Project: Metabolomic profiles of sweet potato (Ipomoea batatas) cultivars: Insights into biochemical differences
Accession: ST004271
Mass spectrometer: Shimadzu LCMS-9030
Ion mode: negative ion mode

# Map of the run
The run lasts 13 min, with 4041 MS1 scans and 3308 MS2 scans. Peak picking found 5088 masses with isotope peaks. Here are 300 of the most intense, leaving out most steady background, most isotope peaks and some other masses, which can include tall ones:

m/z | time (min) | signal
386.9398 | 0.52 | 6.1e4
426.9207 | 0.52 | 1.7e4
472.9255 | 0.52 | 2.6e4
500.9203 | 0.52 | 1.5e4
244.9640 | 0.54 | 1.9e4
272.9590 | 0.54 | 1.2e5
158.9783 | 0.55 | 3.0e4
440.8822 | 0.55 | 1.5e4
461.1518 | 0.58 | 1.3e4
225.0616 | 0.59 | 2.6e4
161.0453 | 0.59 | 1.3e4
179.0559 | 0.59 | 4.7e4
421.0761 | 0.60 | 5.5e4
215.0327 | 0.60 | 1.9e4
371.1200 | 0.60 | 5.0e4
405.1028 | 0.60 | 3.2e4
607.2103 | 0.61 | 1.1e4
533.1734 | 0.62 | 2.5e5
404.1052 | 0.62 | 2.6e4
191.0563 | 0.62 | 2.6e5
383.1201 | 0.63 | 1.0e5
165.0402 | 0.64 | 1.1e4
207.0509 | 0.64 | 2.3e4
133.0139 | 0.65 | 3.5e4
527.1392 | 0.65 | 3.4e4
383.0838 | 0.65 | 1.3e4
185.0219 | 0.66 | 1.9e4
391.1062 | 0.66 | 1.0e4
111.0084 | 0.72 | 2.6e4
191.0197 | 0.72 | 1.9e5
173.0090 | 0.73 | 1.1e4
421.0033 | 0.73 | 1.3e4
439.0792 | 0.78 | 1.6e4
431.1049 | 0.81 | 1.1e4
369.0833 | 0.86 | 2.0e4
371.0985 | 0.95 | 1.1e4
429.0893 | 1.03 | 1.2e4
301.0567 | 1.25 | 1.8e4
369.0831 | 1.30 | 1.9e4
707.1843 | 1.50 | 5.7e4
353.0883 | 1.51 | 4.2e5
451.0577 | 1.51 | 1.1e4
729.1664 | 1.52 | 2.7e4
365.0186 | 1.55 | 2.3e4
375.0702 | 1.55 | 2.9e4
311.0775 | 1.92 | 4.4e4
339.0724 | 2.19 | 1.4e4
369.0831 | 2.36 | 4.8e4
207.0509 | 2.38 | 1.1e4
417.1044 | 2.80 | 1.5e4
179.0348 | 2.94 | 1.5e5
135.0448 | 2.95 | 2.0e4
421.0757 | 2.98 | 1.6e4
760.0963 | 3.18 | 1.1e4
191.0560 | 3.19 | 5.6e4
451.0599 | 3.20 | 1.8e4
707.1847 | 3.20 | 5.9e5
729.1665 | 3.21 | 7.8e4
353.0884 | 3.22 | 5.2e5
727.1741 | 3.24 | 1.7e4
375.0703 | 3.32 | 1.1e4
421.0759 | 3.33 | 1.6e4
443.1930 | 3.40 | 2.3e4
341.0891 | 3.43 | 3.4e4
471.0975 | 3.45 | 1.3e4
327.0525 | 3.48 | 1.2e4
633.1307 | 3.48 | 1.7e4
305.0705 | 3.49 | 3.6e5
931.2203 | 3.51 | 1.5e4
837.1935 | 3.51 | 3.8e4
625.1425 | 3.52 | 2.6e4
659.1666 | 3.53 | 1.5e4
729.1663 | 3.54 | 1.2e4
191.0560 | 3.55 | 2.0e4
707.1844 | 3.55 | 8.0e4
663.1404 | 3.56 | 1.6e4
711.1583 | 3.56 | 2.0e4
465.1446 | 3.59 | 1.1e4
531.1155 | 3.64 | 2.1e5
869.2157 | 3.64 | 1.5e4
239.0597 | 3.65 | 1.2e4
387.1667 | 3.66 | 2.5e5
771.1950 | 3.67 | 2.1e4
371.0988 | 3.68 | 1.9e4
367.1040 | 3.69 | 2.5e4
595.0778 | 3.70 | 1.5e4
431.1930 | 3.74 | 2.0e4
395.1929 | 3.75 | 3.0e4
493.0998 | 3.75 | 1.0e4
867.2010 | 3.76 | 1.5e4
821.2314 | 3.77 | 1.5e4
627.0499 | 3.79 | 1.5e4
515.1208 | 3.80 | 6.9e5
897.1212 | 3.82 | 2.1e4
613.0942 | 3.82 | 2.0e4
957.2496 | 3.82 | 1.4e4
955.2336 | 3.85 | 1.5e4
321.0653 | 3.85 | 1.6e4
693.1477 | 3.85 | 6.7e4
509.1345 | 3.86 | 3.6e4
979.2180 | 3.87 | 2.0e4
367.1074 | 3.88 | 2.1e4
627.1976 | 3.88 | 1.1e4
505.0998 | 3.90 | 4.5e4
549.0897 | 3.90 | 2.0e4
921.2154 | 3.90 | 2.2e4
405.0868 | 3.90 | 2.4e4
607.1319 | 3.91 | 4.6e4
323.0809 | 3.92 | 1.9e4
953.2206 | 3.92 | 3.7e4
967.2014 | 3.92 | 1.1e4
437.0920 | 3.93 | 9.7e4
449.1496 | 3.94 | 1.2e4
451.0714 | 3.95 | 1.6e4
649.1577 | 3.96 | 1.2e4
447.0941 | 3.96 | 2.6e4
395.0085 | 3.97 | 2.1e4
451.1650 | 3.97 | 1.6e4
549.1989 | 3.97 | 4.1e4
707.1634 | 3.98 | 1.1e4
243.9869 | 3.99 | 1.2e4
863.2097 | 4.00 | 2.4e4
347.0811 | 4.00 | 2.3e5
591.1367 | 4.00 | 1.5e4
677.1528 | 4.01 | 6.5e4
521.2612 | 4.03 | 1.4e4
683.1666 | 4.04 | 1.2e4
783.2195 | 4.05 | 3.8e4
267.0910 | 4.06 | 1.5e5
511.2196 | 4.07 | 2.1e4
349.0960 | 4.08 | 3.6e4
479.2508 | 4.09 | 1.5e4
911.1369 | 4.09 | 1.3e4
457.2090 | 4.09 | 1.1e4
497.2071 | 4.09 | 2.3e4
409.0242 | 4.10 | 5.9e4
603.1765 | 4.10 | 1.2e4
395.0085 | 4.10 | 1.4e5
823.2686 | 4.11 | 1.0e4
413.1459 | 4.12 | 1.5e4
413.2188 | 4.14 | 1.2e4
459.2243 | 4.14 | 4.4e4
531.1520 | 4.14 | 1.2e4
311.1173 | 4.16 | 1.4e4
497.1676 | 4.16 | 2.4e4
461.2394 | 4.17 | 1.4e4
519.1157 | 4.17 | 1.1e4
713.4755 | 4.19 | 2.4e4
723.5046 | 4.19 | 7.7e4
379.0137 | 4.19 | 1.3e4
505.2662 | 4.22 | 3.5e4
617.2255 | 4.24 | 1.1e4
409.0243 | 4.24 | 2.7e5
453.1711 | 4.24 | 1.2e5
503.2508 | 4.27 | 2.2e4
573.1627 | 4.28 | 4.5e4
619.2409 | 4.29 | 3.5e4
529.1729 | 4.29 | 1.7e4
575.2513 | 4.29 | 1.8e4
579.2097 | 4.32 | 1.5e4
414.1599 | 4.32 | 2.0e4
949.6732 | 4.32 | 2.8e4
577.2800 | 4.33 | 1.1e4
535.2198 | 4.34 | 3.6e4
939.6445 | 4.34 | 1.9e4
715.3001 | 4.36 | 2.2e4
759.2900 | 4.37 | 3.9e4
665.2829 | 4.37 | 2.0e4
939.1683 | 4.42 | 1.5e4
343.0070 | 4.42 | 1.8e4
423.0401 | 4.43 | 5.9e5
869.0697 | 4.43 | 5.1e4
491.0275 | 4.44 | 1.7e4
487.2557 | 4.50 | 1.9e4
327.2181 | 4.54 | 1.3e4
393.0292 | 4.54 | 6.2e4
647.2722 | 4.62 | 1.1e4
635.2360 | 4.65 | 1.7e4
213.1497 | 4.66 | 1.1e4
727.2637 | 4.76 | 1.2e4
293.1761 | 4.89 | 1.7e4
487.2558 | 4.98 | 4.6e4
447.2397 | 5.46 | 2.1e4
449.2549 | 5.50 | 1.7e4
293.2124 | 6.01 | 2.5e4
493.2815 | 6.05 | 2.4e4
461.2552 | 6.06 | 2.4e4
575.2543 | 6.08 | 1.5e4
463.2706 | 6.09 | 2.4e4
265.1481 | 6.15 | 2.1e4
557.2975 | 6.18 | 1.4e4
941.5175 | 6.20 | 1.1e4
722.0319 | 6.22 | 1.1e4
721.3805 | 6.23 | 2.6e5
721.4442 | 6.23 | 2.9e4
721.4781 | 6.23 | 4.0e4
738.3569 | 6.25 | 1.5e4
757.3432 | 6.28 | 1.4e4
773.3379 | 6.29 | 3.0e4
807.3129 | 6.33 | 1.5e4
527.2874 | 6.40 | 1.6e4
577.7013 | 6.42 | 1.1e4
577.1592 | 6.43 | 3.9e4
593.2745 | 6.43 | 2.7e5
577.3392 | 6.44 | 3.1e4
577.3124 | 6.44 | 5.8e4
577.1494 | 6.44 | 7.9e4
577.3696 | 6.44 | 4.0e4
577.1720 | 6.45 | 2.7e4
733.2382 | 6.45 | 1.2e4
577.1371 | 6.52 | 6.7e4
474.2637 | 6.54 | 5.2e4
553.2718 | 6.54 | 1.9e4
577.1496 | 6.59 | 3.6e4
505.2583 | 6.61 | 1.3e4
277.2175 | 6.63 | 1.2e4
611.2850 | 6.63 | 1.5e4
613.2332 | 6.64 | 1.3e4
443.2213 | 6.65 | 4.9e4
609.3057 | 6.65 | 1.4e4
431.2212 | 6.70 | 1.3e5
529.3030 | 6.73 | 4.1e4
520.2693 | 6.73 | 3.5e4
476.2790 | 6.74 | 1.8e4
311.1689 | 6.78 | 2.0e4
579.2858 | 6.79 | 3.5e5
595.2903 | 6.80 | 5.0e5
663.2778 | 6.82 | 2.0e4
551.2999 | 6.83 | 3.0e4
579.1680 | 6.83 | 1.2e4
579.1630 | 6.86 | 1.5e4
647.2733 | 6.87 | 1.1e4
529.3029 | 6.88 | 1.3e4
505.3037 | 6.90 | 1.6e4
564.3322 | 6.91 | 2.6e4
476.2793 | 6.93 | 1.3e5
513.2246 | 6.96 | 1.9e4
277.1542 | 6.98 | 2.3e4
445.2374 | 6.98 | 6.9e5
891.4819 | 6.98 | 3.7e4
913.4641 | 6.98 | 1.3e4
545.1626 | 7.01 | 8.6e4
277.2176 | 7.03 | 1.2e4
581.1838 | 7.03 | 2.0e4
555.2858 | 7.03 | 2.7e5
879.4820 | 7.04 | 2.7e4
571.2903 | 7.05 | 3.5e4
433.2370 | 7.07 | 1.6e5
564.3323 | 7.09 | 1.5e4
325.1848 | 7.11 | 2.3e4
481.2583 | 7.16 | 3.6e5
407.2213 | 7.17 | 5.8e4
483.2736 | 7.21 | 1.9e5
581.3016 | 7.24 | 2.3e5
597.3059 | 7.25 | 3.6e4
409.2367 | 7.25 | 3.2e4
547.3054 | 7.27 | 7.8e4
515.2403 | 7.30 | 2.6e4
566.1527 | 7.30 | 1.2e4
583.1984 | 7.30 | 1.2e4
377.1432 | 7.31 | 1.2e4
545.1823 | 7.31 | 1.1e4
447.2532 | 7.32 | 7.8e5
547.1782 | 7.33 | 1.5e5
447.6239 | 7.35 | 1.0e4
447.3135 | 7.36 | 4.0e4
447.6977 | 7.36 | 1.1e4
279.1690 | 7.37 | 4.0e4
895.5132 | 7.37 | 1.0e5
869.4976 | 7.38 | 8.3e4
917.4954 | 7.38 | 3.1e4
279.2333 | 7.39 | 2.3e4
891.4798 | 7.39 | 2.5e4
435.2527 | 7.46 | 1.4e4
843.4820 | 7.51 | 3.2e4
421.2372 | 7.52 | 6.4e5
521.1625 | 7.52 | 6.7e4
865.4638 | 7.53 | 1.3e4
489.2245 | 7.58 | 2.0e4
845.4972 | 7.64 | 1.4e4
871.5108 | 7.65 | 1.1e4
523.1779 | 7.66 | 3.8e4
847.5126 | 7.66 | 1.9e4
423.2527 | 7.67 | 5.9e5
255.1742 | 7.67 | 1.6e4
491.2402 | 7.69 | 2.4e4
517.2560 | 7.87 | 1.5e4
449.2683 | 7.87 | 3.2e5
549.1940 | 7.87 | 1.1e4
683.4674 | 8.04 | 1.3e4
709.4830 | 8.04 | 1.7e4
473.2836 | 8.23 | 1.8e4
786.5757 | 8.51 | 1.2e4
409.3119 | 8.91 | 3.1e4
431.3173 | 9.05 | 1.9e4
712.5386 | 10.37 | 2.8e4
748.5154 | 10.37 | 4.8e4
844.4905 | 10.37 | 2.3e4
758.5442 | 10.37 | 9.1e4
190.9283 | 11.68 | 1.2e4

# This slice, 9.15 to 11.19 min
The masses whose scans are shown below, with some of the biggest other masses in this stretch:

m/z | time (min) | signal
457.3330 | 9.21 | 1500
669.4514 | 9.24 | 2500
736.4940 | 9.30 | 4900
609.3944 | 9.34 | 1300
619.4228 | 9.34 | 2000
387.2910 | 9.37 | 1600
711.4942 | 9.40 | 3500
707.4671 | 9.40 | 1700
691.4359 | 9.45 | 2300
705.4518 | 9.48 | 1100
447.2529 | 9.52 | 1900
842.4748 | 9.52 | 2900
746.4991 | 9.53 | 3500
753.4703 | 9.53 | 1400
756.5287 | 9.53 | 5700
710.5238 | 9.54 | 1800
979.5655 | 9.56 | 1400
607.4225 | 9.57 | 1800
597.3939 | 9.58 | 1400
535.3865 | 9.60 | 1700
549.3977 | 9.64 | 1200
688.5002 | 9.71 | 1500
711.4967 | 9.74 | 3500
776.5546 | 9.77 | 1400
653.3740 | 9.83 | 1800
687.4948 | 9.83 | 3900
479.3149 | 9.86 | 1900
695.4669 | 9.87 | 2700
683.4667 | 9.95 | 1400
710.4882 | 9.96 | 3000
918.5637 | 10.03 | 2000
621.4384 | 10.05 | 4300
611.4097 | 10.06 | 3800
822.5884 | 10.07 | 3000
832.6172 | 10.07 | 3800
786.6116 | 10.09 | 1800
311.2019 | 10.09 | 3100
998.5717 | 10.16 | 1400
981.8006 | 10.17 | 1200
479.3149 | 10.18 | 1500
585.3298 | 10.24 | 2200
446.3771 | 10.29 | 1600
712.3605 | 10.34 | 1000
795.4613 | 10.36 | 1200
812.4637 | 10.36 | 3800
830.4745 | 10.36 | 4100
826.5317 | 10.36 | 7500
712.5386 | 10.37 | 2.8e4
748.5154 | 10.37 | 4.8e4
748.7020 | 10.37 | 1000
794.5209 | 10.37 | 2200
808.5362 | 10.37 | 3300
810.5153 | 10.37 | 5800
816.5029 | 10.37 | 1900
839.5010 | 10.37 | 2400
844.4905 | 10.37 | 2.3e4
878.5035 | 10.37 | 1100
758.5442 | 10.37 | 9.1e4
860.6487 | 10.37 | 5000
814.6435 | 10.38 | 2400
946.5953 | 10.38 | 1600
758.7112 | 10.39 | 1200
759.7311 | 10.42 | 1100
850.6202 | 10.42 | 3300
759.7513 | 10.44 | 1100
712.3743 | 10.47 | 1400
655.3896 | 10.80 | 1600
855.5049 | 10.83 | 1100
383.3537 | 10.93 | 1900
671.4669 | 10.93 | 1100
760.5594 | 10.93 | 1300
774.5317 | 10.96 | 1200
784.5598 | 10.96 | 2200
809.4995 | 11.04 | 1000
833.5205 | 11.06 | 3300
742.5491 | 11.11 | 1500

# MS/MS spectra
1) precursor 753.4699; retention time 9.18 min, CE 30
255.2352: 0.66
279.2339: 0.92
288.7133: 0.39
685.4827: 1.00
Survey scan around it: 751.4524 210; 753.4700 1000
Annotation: Best ion formula, uncertain: C39H71NaO10P-. This ion alone may not settle the call.

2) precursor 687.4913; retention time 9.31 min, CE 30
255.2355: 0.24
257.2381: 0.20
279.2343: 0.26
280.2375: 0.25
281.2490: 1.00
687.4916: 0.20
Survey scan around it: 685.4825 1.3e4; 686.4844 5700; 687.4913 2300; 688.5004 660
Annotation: [M-H]- of C38H71O8P; probably CCCCCC=CCC=CCCCCCCCC(=O)OC(COC(=O)CCCCCCCCCCCCCCC)COP(=O)(O)OC or a near isomer. Class: Glycerophospholipids. What was isolated is the M+2 isotope of that ion.

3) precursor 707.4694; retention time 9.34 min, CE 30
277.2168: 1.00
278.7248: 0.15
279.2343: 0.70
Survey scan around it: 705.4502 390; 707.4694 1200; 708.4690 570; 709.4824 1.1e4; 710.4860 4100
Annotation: C40H68O8P-; most likely C40H69O8P as [M-H]-. No structure assigned. Class: Glycerophospholipids. This scan alone may not settle the call.
Annotated peaks: 277.2168 = C18H29O2-
Structure candidates for C40H69O8P [M-H]-, most likely first: CCCCCC=CCC=CCC=CCCCCC(=O)OCC(COP(=O)(O)OC)OC(=O)CCCCCCCC=CCC=CCCCCC (in silico), p=0.14; other, p=0.86

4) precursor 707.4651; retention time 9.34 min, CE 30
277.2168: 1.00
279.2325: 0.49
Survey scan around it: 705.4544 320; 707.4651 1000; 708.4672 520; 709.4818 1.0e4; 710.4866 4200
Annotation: C40H68O8P-; most likely C40H69O8P as [M-H]-. No structure assigned. Class: Glycerophospholipids.
Annotated peaks: 279.2325 = C18H31O2-; 277.2168 = C18H29O2-
Structure candidates for C40H69O8P [M-H]-, most likely first: CCCCCC=CCC=CCC=CCCCCC(=O)OCC(COP(=O)(O)OC)OC(=O)CCCCCCCC=CCC=CCCCCC (in silico), p=0.16; other, p=0.84

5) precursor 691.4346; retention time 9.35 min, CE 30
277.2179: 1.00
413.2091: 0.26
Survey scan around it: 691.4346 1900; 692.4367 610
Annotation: Composition C39H64O8P-; not identified further. Class: Glycerophospholipids.
Annotated peaks: 413.2091 = C21H34O6P-; 277.2179 = C18H29O2-

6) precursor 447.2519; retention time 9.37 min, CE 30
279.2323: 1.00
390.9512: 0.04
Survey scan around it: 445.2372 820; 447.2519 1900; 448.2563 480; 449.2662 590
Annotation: Tentatively CCCCCC=CCC=CCCCCCCCC(=O)OCC(O)COP(=O)(O)OC or a related isomer (C22H41O7P, [M-H]-). Class: Glycerophospholipids. This scan alone may not settle the call.
Annotated peaks: 279.2323 = C18H31O2-

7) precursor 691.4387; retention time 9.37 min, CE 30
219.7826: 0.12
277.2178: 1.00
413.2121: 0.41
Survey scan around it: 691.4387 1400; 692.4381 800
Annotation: Composition C39H64O8P-; not identified further. Class: Glycerophospholipids.
Annotated peaks: 277.2178 = C18H29O2-

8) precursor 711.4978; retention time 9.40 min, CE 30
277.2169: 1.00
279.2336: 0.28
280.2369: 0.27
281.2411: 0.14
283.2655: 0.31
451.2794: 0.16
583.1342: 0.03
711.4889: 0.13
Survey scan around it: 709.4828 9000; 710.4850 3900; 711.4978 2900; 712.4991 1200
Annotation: C40H72O8P-; most likely C40H73O8P as [M-H]-. No structure assigned. Class: Glycerophospholipids.
Annotated peaks: 711.4889 = C40H72O8P- precursor; 279.2336 = C18H31O2-; 277.2169 = C18H29O2-

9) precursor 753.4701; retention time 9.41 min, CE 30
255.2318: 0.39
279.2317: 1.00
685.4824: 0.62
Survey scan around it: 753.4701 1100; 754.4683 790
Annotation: Best ion formula, uncertain: C39H71NaO10P-. This ion alone may not settle the call.
Annotated peaks: 685.4824 = C38H70O8P-; 279.2317 = C18H31O2-; 255.2318 = C16H31O2-

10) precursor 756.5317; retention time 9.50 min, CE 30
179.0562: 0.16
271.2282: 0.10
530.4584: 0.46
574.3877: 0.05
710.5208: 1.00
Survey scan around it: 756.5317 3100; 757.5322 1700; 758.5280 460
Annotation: Best ion formula, uncertain: C41H74NO11-.
Annotated peaks: 710.5208 = C40H72NO9-; 530.4584 = C34H60NO3-; 271.2282 = C16H31O3-; 179.0562 = C6H11O6-

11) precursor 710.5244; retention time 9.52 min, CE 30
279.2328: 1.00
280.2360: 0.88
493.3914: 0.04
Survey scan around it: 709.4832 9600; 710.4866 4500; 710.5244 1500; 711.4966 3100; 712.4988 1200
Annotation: Appears at about the same time as scan 10, and the two masses fit one molecule, C40H73NO9, as [M+HCOO]- there and [M-H]- here. Tentatively the lipid HexCer 34:3;O3 (C40H73NO9, [M-H]-). This ion alone may not settle the call. The spectrum may be mixed.
Annotated peaks: 279.2328 = C18H31O2-

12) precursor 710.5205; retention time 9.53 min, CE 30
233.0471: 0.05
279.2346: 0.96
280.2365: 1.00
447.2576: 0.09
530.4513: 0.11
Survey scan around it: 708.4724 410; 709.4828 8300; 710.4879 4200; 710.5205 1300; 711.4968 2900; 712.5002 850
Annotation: Appears at about the same time as scan 10, and the two masses fit one molecule, C40H73NO9, as [M+HCOO]- there and [M-H]- here. That would make the ion C40H72NO9-.

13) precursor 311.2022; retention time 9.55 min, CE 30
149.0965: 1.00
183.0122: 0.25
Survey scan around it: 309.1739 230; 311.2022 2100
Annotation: C21H27O2-; most likely C21H28O2 as [M-H]-. No structure assigned. Class: Benzene and substituted derivatives.
Annotated peaks: 149.0965 = C10H13O-
Structure candidates for C21H28O2 [M-H]-, most likely first: 2-[(3,5-diethyl-2-hydroxyphenyl)methyl]-4,6-diethylphenol, CCc1cc(CC)c(O)c(Cc2cc(CC)cc(CC)c2O)c1, p=0.10; Cc1cc(Cc2cc(C)c(C(C)C)cc2O)c(O)cc1C(C)C, p=0.07; 2-tert-butyl-6-[(3-tert-butyl-2-hydroxyphenyl)methyl]phenol, CC(C)(C)c1cccc(Cc2cccc(C(C)(C)C)c2O)c1O, p=0.06; 4-tert-butyl-2-[(5-tert-butyl-2-hydroxyphenyl)methyl]phenol, CC(C)(C)c1ccc(O)c(Cc2cc(C(C)(C)C)ccc2O)c1, p=0.06; other, p=0.71

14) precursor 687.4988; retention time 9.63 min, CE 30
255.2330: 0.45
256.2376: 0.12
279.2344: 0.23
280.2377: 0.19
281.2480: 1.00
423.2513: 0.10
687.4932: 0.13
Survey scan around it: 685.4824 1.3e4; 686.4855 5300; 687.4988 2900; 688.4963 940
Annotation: C38H72O8P-; most likely C38H73O8P as [M-H]-. No structure assigned. Class: Glycerophospholipids.
Annotated peaks: 687.4932 = C38H72O8P- precursor; 423.2513 = C20H40O7P-; 281.2480 = C18H33O2-; 255.2330 = C16H31O2-

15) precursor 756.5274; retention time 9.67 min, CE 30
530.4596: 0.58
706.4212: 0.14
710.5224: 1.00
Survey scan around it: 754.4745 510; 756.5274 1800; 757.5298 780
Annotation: Comes out with scan 11, and the two masses fit one molecule, C40H73NO9, as [M-H]- there and [M+HCOO]- here. That would make the ion C41H74NO11-.
Annotated peaks: 710.5224 = C40H72NO9-

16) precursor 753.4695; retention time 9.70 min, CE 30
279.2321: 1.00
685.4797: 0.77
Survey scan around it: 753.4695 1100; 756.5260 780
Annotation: Best ion formula, uncertain: C39H71NaO10P-. This ion alone may not settle the call.
Annotated peaks: 279.2321 = C18H31O2-

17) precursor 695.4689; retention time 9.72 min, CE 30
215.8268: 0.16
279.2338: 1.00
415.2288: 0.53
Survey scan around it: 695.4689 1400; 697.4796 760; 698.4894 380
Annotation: Composition C39H68O8P-; not identified further. This scan alone may not settle the call.

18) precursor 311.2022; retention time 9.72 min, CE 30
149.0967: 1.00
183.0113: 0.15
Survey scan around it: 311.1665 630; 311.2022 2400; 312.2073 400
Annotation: C21H27O2-; most likely C21H28O2 as [M-H]-. No structure assigned. Class: Benzene and substituted derivatives.
Annotated peaks: 149.0967 = C10H13O-
Structure candidates for C21H28O2 [M-H]-, most likely first: 2-[(3,5-diethyl-2-hydroxyphenyl)methyl]-4,6-diethylphenol, CCc1cc(CC)c(O)c(Cc2cc(CC)cc(CC)c2O)c1, p=0.10; Cc1cc(Cc2cc(C)c(C(C)C)cc2O)c(O)cc1C(C)C, p=0.07; 2-tert-butyl-6-[(3-tert-butyl-2-hydroxyphenyl)methyl]phenol, CC(C)(C)c1cccc(Cc2cccc(C(C)(C)C)c2O)c1O, p=0.06; 4-tert-butyl-2-[(5-tert-butyl-2-hydroxyphenyl)methyl]phenol, CC(C)(C)c1ccc(O)c(Cc2cc(C(C)(C)C)ccc2O)c1, p=0.06; other, p=0.71

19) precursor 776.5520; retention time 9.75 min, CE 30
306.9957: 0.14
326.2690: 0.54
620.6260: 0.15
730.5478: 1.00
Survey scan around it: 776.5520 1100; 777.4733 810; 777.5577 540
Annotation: Best ion formula, uncertain: C41H78NO12-.
Annotated peaks: 730.5478 = C40H76NO10-; 326.2690 = C19H36NO3-

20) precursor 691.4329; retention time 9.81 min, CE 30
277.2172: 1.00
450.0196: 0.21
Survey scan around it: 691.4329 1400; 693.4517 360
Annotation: Tentatively the lipid PA 34:3 (C37H67O8P, [M+Na-2H]-). This ion alone may not settle the call.
Annotated peaks: 277.2172 = C18H29O2-

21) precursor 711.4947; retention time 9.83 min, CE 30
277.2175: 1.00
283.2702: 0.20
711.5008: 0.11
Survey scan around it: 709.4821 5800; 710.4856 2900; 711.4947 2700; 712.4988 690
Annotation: C40H72O8P-; most likely C40H73O8P as [M-H]-. No structure assigned. Class: Glycerophospholipids.
Annotated peaks: 711.5008 = C40H72O8P- precursor; 277.2175 = C18H29O2-
Structure candidates for C40H73O8P [M-H]-, most likely first: CCC=CCC=CCC=CCCCCCCCC(=O)OC(COC(=O)CCCCCCCCCCCCCCCCC)COP(=O)(O)OC, p=0.50; other, p=0.50

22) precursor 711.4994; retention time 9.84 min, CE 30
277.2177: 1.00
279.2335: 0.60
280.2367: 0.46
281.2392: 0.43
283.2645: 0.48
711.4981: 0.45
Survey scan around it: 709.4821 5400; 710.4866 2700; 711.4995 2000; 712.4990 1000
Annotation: C40H72O8P-; most likely C40H73O8P as [M-H]-. No structure assigned. Class: Glycerophospholipids.
Annotated peaks: 711.4981 = C40H72O8P- precursor; 283.2645 = C18H35O2-; 279.2335 = C18H31O2-; 277.2177 = C18H29O2-
Structure candidates for C40H73O8P [M-H]-, most likely first: CCC=CCC=CCC=CCCCCCCCC(=O)OC(COC(=O)CCCCCCCCCCCCCCCCC)COP(=O)(O)OC, p=0.50; other, p=0.50

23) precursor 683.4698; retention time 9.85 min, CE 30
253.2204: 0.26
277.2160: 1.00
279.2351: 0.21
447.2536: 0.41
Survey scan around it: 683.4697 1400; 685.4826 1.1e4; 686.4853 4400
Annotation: Composition C38H68O8P-; not identified further. This scan alone may not settle the call.

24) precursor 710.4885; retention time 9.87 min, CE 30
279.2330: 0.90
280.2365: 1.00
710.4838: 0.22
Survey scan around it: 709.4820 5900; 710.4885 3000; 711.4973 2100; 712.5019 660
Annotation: Best ion formula, uncertain: C40H70O8P-. What was isolated is the M+1 isotope of that ion.

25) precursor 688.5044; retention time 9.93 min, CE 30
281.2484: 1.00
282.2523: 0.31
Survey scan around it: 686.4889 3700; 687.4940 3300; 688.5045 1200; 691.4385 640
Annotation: Best ion formula, uncertain: C38H72O8P-. What was isolated is the M+1 isotope of that ion.

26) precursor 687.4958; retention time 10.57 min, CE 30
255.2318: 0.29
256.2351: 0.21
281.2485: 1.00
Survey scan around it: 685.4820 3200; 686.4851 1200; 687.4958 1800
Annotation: C38H72O8P-; most likely C38H73O8P as [M-H]-. No structure assigned. Class: Glycerophospholipids.
Annotated peaks: 281.2485 = C18H33O2-; 255.2318 = C16H31O2-

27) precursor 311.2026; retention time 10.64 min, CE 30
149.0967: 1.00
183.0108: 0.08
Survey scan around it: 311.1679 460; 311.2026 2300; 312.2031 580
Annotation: C21H27O2-; most likely C21H28O2 as [M-H]-. No structure assigned. Class: Benzene and substituted derivatives.
Annotated peaks: 149.0967 = C10H13O-
Structure candidates for C21H28O2 [M-H]-, most likely first: 2-[(3,5-diethyl-2-hydroxyphenyl)methyl]-4,6-diethylphenol, CCc1cc(CC)c(O)c(Cc2cc(CC)cc(CC)c2O)c1, p=0.10; Cc1cc(Cc2cc(C)c(C(C)C)cc2O)c(O)cc1C(C)C, p=0.07; 2-tert-butyl-6-[(3-tert-butyl-2-hydroxyphenyl)methyl]phenol, CC(C)(C)c1cccc(Cc2cccc(C(C)(C)C)c2O)c1O, p=0.06; 4-tert-butyl-2-[(5-tert-butyl-2-hydroxyphenyl)methyl]phenol, CC(C)(C)c1ccc(O)c(Cc2cc(C(C)(C)C)ccc2O)c1, p=0.06; other, p=0.71

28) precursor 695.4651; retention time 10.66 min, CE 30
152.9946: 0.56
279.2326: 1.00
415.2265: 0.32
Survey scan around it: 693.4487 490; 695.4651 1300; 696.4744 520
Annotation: Composition C39H68O8P-; not identified further. Class: Glycerophospholipids.
Annotated peaks: 415.2265 = C21H36O6P-; 279.2326 = C18H31O2-

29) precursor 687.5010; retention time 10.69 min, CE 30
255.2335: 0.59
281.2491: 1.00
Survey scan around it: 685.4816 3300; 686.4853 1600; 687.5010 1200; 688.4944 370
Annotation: C38H72O8P-; most likely C38H73O8P as [M-H]-. No structure assigned. Class: Glycerophospholipids.
Annotated peaks: 281.2491 = C18H33O2-; 255.2335 = C16H31O2-

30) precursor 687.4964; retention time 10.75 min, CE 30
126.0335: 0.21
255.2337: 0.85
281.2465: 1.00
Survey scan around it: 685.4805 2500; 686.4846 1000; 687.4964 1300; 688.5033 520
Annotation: Best ion formula, uncertain: C38H72O8P-. This scan alone may not settle the call.

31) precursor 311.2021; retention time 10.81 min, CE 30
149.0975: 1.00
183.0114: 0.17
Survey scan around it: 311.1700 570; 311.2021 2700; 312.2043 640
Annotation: C21H27O2-; most likely C21H28O2 as [M-H]-. No structure assigned. Class: Benzene and substituted derivatives.
Annotated peaks: 149.0975 = C10H13O-
Structure candidates for C21H28O2 [M-H]-, most likely first: 2-[(3,5-diethyl-2-hydroxyphenyl)methyl]-4,6-diethylphenol, CCc1cc(CC)c(O)c(Cc2cc(CC)cc(CC)c2O)c1, p=0.10; Cc1cc(Cc2cc(C)c(C(C)C)cc2O)c(O)cc1C(C)C, p=0.07; 2-tert-butyl-6-[(3-tert-butyl-2-hydroxyphenyl)methyl]phenol, CC(C)(C)c1cccc(Cc2cccc(C(C)(C)C)c2O)c1O, p=0.06; 4-tert-butyl-2-[(5-tert-butyl-2-hydroxyphenyl)methyl]phenol, CC(C)(C)c1ccc(O)c(Cc2cc(C(C)(C)C)ccc2O)c1, p=0.06; other, p=0.71

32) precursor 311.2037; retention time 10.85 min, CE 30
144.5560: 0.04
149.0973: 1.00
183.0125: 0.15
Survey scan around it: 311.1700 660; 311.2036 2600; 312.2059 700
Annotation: C21H27O2-; most likely C21H28O2 as [M-H]-. No structure assigned. Class: Benzene and substituted derivatives.
Annotated peaks: 149.0973 = C10H13O-
Structure candidates for C21H28O2 [M-H]-, most likely first: 2-[(3,5-diethyl-2-hydroxyphenyl)methyl]-4,6-diethylphenol, CCc1cc(CC)c(O)c(Cc2cc(CC)cc(CC)c2O)c1, p=0.10; Cc1cc(Cc2cc(C)c(C(C)C)cc2O)c(O)cc1C(C)C, p=0.07; 2-tert-butyl-6-[(3-tert-butyl-2-hydroxyphenyl)methyl]phenol, CC(C)(C)c1cccc(Cc2cccc(C(C)(C)C)c2O)c1O, p=0.06; 4-tert-butyl-2-[(5-tert-butyl-2-hydroxyphenyl)methyl]phenol, CC(C)(C)c1ccc(O)c(Cc2cc(C(C)(C)C)ccc2O)c1, p=0.06; other, p=0.71

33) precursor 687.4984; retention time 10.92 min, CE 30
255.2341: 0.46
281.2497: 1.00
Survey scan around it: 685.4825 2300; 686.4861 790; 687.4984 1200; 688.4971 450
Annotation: Composition C38H72O8P-; not identified further.

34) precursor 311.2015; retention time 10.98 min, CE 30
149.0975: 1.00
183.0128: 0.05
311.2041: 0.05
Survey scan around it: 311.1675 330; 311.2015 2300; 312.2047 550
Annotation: C21H27O2-; most likely C21H28O2 as [M-H]-. No structure assigned. Class: Benzene and substituted derivatives.
Annotated peaks: 311.2041 = C21H27O2- precursor; 149.0975 = C10H13O-
Structure candidates for C21H28O2 [M-H]-, most likely first: 2-[(3,5-diethyl-2-hydroxyphenyl)methyl]-4,6-diethylphenol, CCc1cc(CC)c(O)c(Cc2cc(CC)cc(CC)c2O)c1, p=0.10; Cc1cc(Cc2cc(C)c(C(C)C)cc2O)c(O)cc1C(C)C, p=0.07; 2-tert-butyl-6-[(3-tert-butyl-2-hydroxyphenyl)methyl]phenol, CC(C)(C)c1cccc(Cc2cccc(C(C)(C)C)c2O)c1O, p=0.06; 4-tert-butyl-2-[(5-tert-butyl-2-hydroxyphenyl)methyl]phenol, CC(C)(C)c1ccc(O)c(Cc2cc(C(C)(C)C)ccc2O)c1, p=0.06; other, p=0.71

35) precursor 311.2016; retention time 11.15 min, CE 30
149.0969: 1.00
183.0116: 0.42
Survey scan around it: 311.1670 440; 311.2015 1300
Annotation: C21H27O2-; most likely C21H28O2 as [M-H]-. No structure assigned. Class: Benzene and substituted derivatives.
Annotated peaks: 149.0969 = C10H13O-
Structure candidates for C21H28O2 [M-H]-, most likely first: 2-[(3,5-diethyl-2-hydroxyphenyl)methyl]-4,6-diethylphenol, CCc1cc(CC)c(O)c(Cc2cc(CC)cc(CC)c2O)c1, p=0.10; Cc1cc(Cc2cc(C)c(C(C)C)cc2O)c(O)cc1C(C)C, p=0.07; 2-tert-butyl-6-[(3-tert-butyl-2-hydroxyphenyl)methyl]phenol, CC(C)(C)c1cccc(Cc2cccc(C(C)(C)C)c2O)c1O, p=0.06; 4-tert-butyl-2-[(5-tert-butyl-2-hydroxyphenyl)methyl]phenol, CC(C)(C)c1ccc(O)c(Cc2cc(C(C)(C)C)ccc2O)c1, p=0.06; other, p=0.71

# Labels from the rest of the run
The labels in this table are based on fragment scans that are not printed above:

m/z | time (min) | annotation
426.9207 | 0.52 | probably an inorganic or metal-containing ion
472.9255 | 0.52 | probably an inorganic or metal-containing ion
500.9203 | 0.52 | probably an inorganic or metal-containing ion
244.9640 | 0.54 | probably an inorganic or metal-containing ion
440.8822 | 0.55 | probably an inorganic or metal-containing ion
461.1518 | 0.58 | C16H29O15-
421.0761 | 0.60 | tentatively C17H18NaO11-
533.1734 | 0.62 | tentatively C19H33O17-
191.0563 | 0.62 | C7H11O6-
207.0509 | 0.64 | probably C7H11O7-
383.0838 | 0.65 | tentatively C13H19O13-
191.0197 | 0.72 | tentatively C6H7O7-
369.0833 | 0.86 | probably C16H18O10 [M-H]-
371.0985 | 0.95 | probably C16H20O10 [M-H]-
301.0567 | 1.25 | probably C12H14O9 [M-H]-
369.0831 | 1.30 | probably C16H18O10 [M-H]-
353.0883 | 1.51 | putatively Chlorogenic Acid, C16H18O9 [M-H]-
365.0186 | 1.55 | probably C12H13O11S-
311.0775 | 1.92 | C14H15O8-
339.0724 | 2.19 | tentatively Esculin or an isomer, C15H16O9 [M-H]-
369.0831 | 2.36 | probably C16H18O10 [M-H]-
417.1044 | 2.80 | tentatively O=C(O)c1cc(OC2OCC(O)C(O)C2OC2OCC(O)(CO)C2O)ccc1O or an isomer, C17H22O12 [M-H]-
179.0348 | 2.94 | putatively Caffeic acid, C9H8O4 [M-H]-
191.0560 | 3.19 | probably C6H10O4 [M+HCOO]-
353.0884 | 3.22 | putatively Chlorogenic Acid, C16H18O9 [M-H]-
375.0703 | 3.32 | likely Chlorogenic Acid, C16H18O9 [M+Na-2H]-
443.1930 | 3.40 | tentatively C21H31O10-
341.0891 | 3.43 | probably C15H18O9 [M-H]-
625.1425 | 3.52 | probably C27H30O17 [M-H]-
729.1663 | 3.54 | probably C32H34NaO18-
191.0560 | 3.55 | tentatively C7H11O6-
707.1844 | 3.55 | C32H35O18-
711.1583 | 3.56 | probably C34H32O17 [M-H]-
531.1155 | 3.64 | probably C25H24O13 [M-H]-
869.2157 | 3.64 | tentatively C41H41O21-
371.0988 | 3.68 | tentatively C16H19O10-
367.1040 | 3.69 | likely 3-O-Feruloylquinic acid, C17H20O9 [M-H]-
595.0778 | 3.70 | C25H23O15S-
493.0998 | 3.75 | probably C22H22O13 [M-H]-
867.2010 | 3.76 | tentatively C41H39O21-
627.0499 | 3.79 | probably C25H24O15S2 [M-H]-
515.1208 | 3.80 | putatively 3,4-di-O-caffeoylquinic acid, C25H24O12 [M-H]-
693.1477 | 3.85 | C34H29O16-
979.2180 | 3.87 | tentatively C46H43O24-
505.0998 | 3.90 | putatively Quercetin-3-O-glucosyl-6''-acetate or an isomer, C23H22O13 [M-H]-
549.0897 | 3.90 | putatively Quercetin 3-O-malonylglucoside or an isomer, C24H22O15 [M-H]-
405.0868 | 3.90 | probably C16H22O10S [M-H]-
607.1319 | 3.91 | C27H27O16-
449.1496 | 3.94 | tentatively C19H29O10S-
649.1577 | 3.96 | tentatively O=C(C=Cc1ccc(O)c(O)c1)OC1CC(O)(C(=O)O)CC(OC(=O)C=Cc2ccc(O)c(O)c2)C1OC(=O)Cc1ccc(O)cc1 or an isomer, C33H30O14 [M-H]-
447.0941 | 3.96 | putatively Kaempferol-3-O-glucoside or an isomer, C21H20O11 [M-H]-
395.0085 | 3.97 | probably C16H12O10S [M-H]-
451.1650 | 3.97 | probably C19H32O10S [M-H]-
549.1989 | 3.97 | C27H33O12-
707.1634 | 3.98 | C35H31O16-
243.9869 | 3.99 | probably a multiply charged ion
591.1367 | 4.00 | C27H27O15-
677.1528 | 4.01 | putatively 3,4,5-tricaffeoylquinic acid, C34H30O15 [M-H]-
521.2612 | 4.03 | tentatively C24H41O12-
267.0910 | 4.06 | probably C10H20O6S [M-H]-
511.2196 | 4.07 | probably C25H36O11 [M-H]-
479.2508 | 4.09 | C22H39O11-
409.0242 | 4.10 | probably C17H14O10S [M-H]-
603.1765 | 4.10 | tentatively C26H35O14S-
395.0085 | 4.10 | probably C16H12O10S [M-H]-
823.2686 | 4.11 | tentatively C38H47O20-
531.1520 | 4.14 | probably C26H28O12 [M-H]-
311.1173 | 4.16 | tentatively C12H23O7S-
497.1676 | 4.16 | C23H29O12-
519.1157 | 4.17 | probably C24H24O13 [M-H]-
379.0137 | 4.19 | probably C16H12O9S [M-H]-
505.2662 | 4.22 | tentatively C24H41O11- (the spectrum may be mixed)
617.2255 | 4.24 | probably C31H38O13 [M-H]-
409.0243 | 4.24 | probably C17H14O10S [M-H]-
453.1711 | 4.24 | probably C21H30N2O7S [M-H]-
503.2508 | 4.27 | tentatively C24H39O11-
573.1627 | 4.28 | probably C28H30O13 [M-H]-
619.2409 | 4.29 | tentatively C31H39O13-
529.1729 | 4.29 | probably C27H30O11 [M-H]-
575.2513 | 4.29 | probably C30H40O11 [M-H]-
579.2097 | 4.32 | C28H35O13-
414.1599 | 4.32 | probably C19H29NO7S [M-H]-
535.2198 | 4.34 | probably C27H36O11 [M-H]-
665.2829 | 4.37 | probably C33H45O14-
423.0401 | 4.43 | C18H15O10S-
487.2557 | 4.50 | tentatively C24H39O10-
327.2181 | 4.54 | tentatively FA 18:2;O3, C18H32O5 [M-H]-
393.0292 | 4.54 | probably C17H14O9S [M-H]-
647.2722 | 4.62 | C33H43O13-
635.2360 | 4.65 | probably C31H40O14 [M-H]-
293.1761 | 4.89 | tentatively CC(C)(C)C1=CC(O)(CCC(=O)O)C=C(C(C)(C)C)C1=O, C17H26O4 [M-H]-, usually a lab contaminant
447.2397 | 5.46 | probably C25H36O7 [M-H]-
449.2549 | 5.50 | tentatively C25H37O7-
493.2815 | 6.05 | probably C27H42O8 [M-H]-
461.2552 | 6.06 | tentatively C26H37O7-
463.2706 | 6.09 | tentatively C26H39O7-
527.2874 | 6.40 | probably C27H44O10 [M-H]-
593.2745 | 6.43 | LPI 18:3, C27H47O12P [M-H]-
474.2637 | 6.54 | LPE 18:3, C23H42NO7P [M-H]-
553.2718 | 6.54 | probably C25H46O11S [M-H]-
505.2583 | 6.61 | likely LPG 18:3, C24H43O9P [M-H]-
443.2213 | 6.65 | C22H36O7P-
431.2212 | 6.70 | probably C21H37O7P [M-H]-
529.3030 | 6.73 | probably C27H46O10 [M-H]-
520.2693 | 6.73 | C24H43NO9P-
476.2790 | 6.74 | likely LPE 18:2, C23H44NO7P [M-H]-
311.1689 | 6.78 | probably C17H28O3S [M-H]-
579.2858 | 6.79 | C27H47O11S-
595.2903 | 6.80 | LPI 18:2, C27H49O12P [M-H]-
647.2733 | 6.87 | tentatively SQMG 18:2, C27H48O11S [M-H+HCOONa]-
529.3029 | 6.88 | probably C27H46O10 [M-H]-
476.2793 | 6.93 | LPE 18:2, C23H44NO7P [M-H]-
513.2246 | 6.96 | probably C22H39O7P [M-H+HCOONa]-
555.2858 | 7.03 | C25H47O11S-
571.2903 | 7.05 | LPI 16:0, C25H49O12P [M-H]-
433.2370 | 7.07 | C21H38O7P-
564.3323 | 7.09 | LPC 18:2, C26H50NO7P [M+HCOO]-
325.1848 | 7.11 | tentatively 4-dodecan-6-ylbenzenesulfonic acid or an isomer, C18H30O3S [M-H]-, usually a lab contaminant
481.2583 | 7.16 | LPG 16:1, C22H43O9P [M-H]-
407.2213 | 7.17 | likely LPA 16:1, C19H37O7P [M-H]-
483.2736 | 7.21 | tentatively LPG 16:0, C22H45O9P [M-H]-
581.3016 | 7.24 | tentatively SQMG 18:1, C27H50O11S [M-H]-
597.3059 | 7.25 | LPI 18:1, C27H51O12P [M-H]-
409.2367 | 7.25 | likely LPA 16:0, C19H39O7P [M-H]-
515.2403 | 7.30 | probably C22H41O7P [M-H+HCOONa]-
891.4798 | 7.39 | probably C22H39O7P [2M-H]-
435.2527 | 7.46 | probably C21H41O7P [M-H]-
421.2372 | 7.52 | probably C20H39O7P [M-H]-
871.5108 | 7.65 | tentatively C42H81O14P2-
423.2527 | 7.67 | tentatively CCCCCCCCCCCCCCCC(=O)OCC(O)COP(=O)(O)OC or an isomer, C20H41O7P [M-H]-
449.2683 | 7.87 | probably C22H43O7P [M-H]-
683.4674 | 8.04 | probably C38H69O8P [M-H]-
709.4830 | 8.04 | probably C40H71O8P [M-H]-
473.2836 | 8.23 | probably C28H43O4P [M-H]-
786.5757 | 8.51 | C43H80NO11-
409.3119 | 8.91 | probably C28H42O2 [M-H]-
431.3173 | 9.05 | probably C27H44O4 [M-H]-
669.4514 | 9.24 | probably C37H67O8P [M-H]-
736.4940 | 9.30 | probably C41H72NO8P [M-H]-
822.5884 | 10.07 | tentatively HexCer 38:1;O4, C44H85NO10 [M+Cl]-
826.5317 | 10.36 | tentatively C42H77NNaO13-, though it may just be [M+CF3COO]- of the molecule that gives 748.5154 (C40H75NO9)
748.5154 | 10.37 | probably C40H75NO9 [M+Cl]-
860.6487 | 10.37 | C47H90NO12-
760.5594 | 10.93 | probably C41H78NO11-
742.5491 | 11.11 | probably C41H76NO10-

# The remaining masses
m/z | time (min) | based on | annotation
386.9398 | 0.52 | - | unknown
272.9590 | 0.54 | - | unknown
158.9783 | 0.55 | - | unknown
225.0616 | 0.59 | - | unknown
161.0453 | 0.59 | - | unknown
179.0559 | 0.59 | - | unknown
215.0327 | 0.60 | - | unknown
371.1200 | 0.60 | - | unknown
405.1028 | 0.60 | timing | probably [2M+Na-2H]- of the molecule that gives 191.0563 (C7H12O6)
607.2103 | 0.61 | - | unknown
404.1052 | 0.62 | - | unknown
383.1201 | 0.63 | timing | probably [2M-H]- of the molecule that gives 191.0563 (C7H12O6)
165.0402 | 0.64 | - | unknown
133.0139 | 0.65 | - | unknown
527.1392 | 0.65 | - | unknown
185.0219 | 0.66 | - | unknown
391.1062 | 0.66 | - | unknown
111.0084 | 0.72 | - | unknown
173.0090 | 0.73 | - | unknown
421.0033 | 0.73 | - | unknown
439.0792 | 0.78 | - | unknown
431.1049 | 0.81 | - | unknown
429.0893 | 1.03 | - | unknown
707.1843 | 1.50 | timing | probably [2M-H]- of the molecule that gives 353.0883 (putatively Chlorogenic Acid)
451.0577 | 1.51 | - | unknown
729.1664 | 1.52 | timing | probably [2M+Na-2H]- of the molecule that gives 353.0883 (putatively Chlorogenic Acid)
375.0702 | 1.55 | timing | probably [M+Na-2H]- of the molecule that gives 353.0883 (putatively Chlorogenic Acid)
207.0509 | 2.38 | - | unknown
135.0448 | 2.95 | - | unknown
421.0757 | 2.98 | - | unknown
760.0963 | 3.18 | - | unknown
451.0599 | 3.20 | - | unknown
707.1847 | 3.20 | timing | probably [2M-H]- of the molecule that gives 353.0884 (putatively Chlorogenic Acid)
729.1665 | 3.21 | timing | probably [2M+Na-2H]- of the molecule that gives 353.0884 (putatively Chlorogenic Acid)
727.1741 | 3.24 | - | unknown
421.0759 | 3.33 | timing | probably [M-H+HCOONa]- of the molecule that gives 375.0703 (likely Chlorogenic Acid)
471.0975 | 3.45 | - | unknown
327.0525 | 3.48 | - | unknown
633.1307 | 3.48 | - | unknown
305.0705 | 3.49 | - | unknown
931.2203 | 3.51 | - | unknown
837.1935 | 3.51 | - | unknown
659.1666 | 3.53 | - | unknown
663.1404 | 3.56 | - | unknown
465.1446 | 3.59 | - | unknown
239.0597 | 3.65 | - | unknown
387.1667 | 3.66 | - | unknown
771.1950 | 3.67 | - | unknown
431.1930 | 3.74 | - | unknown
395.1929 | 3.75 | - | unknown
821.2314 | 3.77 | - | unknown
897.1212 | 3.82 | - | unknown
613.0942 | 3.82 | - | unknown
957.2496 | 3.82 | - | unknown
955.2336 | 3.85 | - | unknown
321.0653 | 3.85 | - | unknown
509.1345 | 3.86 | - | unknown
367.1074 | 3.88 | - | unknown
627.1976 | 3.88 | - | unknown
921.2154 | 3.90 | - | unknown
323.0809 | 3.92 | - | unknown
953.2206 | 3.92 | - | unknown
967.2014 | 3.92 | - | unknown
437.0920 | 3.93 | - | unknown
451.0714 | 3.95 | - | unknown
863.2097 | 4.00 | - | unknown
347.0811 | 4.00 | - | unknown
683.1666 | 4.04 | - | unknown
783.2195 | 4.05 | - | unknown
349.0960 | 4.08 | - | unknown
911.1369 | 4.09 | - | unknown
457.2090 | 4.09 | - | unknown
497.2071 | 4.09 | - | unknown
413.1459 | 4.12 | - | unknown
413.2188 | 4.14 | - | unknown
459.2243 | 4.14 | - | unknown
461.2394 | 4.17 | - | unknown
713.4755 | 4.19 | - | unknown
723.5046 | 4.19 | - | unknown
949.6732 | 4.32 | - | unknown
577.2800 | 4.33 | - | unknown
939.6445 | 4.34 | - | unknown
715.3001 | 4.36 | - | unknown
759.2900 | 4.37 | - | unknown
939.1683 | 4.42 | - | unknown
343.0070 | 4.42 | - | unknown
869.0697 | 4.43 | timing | probably [2M+Na-2H]- of the molecule that gives 423.0401 (C18H16O10S)
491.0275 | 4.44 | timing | probably [M-H+HCOONa]- of the molecule that gives 423.0401 (C18H16O10S)
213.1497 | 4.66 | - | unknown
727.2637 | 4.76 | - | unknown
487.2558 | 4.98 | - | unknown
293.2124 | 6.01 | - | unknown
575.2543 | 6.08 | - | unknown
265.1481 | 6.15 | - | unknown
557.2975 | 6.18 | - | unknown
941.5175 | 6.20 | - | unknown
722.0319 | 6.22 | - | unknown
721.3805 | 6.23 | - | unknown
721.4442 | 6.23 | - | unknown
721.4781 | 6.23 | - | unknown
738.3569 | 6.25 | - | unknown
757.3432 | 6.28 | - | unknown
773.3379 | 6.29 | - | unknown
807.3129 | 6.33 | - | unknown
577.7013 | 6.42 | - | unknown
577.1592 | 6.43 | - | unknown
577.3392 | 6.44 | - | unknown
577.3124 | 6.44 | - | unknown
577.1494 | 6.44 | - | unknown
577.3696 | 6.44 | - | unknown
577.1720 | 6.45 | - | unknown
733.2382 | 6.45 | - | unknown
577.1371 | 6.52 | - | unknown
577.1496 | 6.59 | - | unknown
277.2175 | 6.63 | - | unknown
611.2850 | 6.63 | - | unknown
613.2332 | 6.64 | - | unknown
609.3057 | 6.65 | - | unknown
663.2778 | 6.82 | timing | probably [M-H+HCOONa]- of the molecule that gives 595.2903 (LPI 18:2)
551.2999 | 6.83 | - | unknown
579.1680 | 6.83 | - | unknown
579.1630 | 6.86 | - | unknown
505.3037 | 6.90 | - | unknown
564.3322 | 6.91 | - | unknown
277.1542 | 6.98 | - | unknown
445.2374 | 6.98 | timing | probably [M-H]- of the molecule that gives 513.2246 (C22H39O7P)
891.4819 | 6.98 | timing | probably [2M-H]- of the molecule that gives 513.2246 (C22H39O7P)
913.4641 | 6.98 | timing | probably [2M+Na-2H]- of the molecule that gives 513.2246 (C22H39O7P)
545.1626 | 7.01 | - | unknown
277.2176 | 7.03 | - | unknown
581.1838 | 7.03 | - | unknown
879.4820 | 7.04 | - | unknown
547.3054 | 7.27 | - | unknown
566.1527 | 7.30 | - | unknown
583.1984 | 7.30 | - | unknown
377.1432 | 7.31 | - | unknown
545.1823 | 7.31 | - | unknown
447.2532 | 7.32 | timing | probably [M-H]- of the molecule that gives 515.2403 (C22H41O7P)
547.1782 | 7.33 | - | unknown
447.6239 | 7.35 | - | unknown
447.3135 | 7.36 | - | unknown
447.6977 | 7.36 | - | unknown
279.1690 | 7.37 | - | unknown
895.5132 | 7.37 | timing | probably [2M-H]- of the molecule that gives 515.2403 (C22H41O7P)
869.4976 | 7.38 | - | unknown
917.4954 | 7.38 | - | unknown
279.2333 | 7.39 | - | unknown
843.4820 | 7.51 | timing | probably [2M-H]- of the molecule that gives 421.2372 (C20H39O7P)
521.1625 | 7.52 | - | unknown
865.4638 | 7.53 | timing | probably [2M+Na-2H]- of the molecule that gives 421.2372 (C20H39O7P)
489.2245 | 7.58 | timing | probably [M-H+HCOONa]- of the molecule that gives 421.2372 (C20H39O7P)
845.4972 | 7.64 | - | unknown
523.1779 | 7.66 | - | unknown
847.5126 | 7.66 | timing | probably [2M-H]- of the molecule that gives 423.2527 (tentatively CCCCCCCCCCCCCCCC(=O)OCC(O)COP(=O)(O)OC or an isomer)
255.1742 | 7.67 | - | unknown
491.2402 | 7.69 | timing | probably [M-H+HCOONa]- of the molecule that gives 423.2527 (tentatively CCCCCCCCCCCCCCCC(=O)OCC(O)COP(=O)(O)OC or an isomer)
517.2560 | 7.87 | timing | probably [M-H+HCOONa]- of the molecule that gives 449.2683 (C22H43O7P)
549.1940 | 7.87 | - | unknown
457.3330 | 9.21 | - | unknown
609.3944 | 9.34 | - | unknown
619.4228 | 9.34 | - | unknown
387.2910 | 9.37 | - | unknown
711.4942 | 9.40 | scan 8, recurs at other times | probably C40H73O8P [M-H]- (perhaps background, or a peak's tail)
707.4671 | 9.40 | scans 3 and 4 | probably C40H69O8P [M-H]-
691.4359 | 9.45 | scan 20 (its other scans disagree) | tentatively PA 34:3, C37H67O8P [M+Na-2H]-
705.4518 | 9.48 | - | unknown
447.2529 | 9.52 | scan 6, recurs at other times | tentatively CCCCCC=CCC=CCCCCCCCC(=O)OCC(O)COP(=O)(O)OC or an isomer, C22H41O7P [M-H]- (perhaps background, or a peak's tail)
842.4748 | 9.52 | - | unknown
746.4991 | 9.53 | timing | probably [M+Cl]- of the molecule that gives 710.5238 (tentatively HexCer 34:3;O3)
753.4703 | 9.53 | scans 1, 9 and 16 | tentatively C39H71NaO10P-
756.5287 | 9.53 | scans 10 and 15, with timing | probably [M+HCOO]- of the molecule that gives 710.5238 (tentatively HexCer 34:3;O3)
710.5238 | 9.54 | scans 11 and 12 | tentatively HexCer 34:3;O3, C40H73NO9 [M-H]- (the spectrum may be mixed)
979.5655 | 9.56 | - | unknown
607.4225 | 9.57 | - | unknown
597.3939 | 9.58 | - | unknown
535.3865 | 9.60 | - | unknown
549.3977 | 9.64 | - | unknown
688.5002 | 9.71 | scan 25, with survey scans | probably an isotope peak of 687.4948
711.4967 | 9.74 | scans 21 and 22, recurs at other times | probably C40H73O8P [M-H]- (perhaps background, or a peak's tail)
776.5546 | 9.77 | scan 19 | tentatively C41H78NO12-
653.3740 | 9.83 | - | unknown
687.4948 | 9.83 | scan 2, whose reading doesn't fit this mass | unknown
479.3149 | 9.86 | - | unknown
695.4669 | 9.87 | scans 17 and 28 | probably C39H68O8P-
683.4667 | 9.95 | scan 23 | probably C38H68O8P-
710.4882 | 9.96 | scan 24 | perhaps an isotope peak of C40H70O8P-
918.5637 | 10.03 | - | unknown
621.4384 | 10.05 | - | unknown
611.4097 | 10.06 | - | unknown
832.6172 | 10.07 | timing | probably [M+HCOO]- of the molecule that gives 822.5884 (tentatively HexCer 38:1;O4)
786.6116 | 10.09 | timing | probably [M-H]- of the molecule that gives 822.5884 (tentatively HexCer 38:1;O4)
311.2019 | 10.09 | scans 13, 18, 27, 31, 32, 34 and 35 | probably C21H28O2 [M-H]-
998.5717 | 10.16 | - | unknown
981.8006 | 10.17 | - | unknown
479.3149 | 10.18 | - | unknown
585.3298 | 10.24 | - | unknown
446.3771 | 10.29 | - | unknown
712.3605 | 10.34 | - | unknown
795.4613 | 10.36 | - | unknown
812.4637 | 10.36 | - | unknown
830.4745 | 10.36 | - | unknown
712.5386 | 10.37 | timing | probably [M-H]- of the molecule that gives 748.5154 (C40H75NO9)
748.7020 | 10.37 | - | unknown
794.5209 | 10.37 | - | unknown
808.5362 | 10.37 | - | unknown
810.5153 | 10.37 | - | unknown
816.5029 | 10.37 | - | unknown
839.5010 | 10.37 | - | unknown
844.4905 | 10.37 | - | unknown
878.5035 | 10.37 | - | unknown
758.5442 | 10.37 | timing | probably [M+HCOO]- of the molecule that gives 748.5154 (C40H75NO9)
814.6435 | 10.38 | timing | probably [M-H]- of the molecule that gives 860.6487 (C46H89NO10)
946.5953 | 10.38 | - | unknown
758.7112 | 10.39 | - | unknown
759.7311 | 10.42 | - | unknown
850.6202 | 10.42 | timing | probably [M+Cl]- of the molecule that gives 860.6487 (C46H89NO10)
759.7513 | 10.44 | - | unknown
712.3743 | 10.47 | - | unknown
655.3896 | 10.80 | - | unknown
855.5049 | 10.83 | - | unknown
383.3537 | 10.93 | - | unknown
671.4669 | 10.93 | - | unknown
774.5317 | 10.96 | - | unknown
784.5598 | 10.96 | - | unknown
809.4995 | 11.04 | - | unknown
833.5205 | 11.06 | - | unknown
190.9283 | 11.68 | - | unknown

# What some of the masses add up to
- At 0.62 min, 3 masses probably come from one molecule, C7H12O6: 191.0563 [M-H]-, 383.1201 [2M-H]- and 405.1028 [2M+Na-2H]-.
- At 1.51 min, 4 masses probably come from one molecule, putatively Chlorogenic Acid (C16H18O9): 353.0883 [M-H]-, 375.0702 [M+Na-2H]-, 707.1843 [2M-H]- and 729.1664 [2M+Na-2H]-.
- At 3.22 min, 3 masses probably come from one molecule, putatively Chlorogenic Acid (C16H18O9): 353.0884 [M-H]-, 707.1847 [2M-H]- and 729.1665 [2M+Na-2H]-.
- At 3.32 min, 2 masses probably come from one molecule, likely Chlorogenic Acid (C16H18O9): 375.0703 [M+Na-2H]- and 421.0759 [M-H+HCOONa]-.
- At 4.43 min, 3 masses probably come from one molecule, C18H16O10S: 423.0401 [M-H]-, 491.0275 [M-H+HCOONa]- and 869.0697 [2M+Na-2H]-.
- At 6.80 min, 2 masses probably come from one molecule, LPI 18:2 (C27H49O12P): 595.2903 [M-H]- and 663.2778 [M-H+HCOONa]-.
- At 6.96 min, 4 masses probably come from one molecule, C22H39O7P: 513.2246 [M-H+HCOONa]-, 445.2374 [M-H]-, 891.4819 [2M-H]- and 913.4641 [2M+Na-2H]-.
- At 7.30 min, 3 masses probably come from one molecule, C22H41O7P: 515.2403 [M-H+HCOONa]-, 447.2532 [M-H]- and 895.5132 [2M-H]-.
- At 7.52 min, 4 masses probably come from one molecule, C20H39O7P: 421.2372 [M-H]-, 489.2245 [M-H+HCOONa]-, 843.4820 [2M-H]- and 865.4638 [2M+Na-2H]-.
- At 7.67 min, 3 masses probably come from one molecule, tentatively CCCCCCCCCCCCCCCC(=O)OCC(O)COP(=O)(O)OC or an isomer (C20H41O7P): 423.2527 [M-H]-, 491.2402 [M-H+HCOONa]- and 847.5126 [2M-H]-.
- At 7.87 min, 2 masses probably come from one molecule, C22H43O7P: 449.2683 [M-H]- and 517.2560 [M-H+HCOONa]-.
- At 9.54 min, 3 masses probably come from one molecule, tentatively HexCer 34:3;O3 (C40H73NO9): 710.5238 [M-H]-, 756.5287 [M+HCOO]- and 746.4991 [M+Cl]-.
- At 10.07 min, 3 masses probably come from one molecule, tentatively HexCer 38:1;O4 (C44H85NO10): 822.5884 [M+Cl]-, 786.6116 [M-H]- and 832.6172 [M+HCOO]-.
- At 10.37 min, 3 masses probably come from one molecule, C40H75NO9: 748.5154 [M+Cl]-, 712.5386 [M-H]- and 758.5442 [M+HCOO]-.
- At 10.37 min, 3 masses probably come from one molecule, C46H89NO10: 860.6487 [M+HCOO]-, 814.6435 [M-H]- and 850.6202 [M+Cl]-.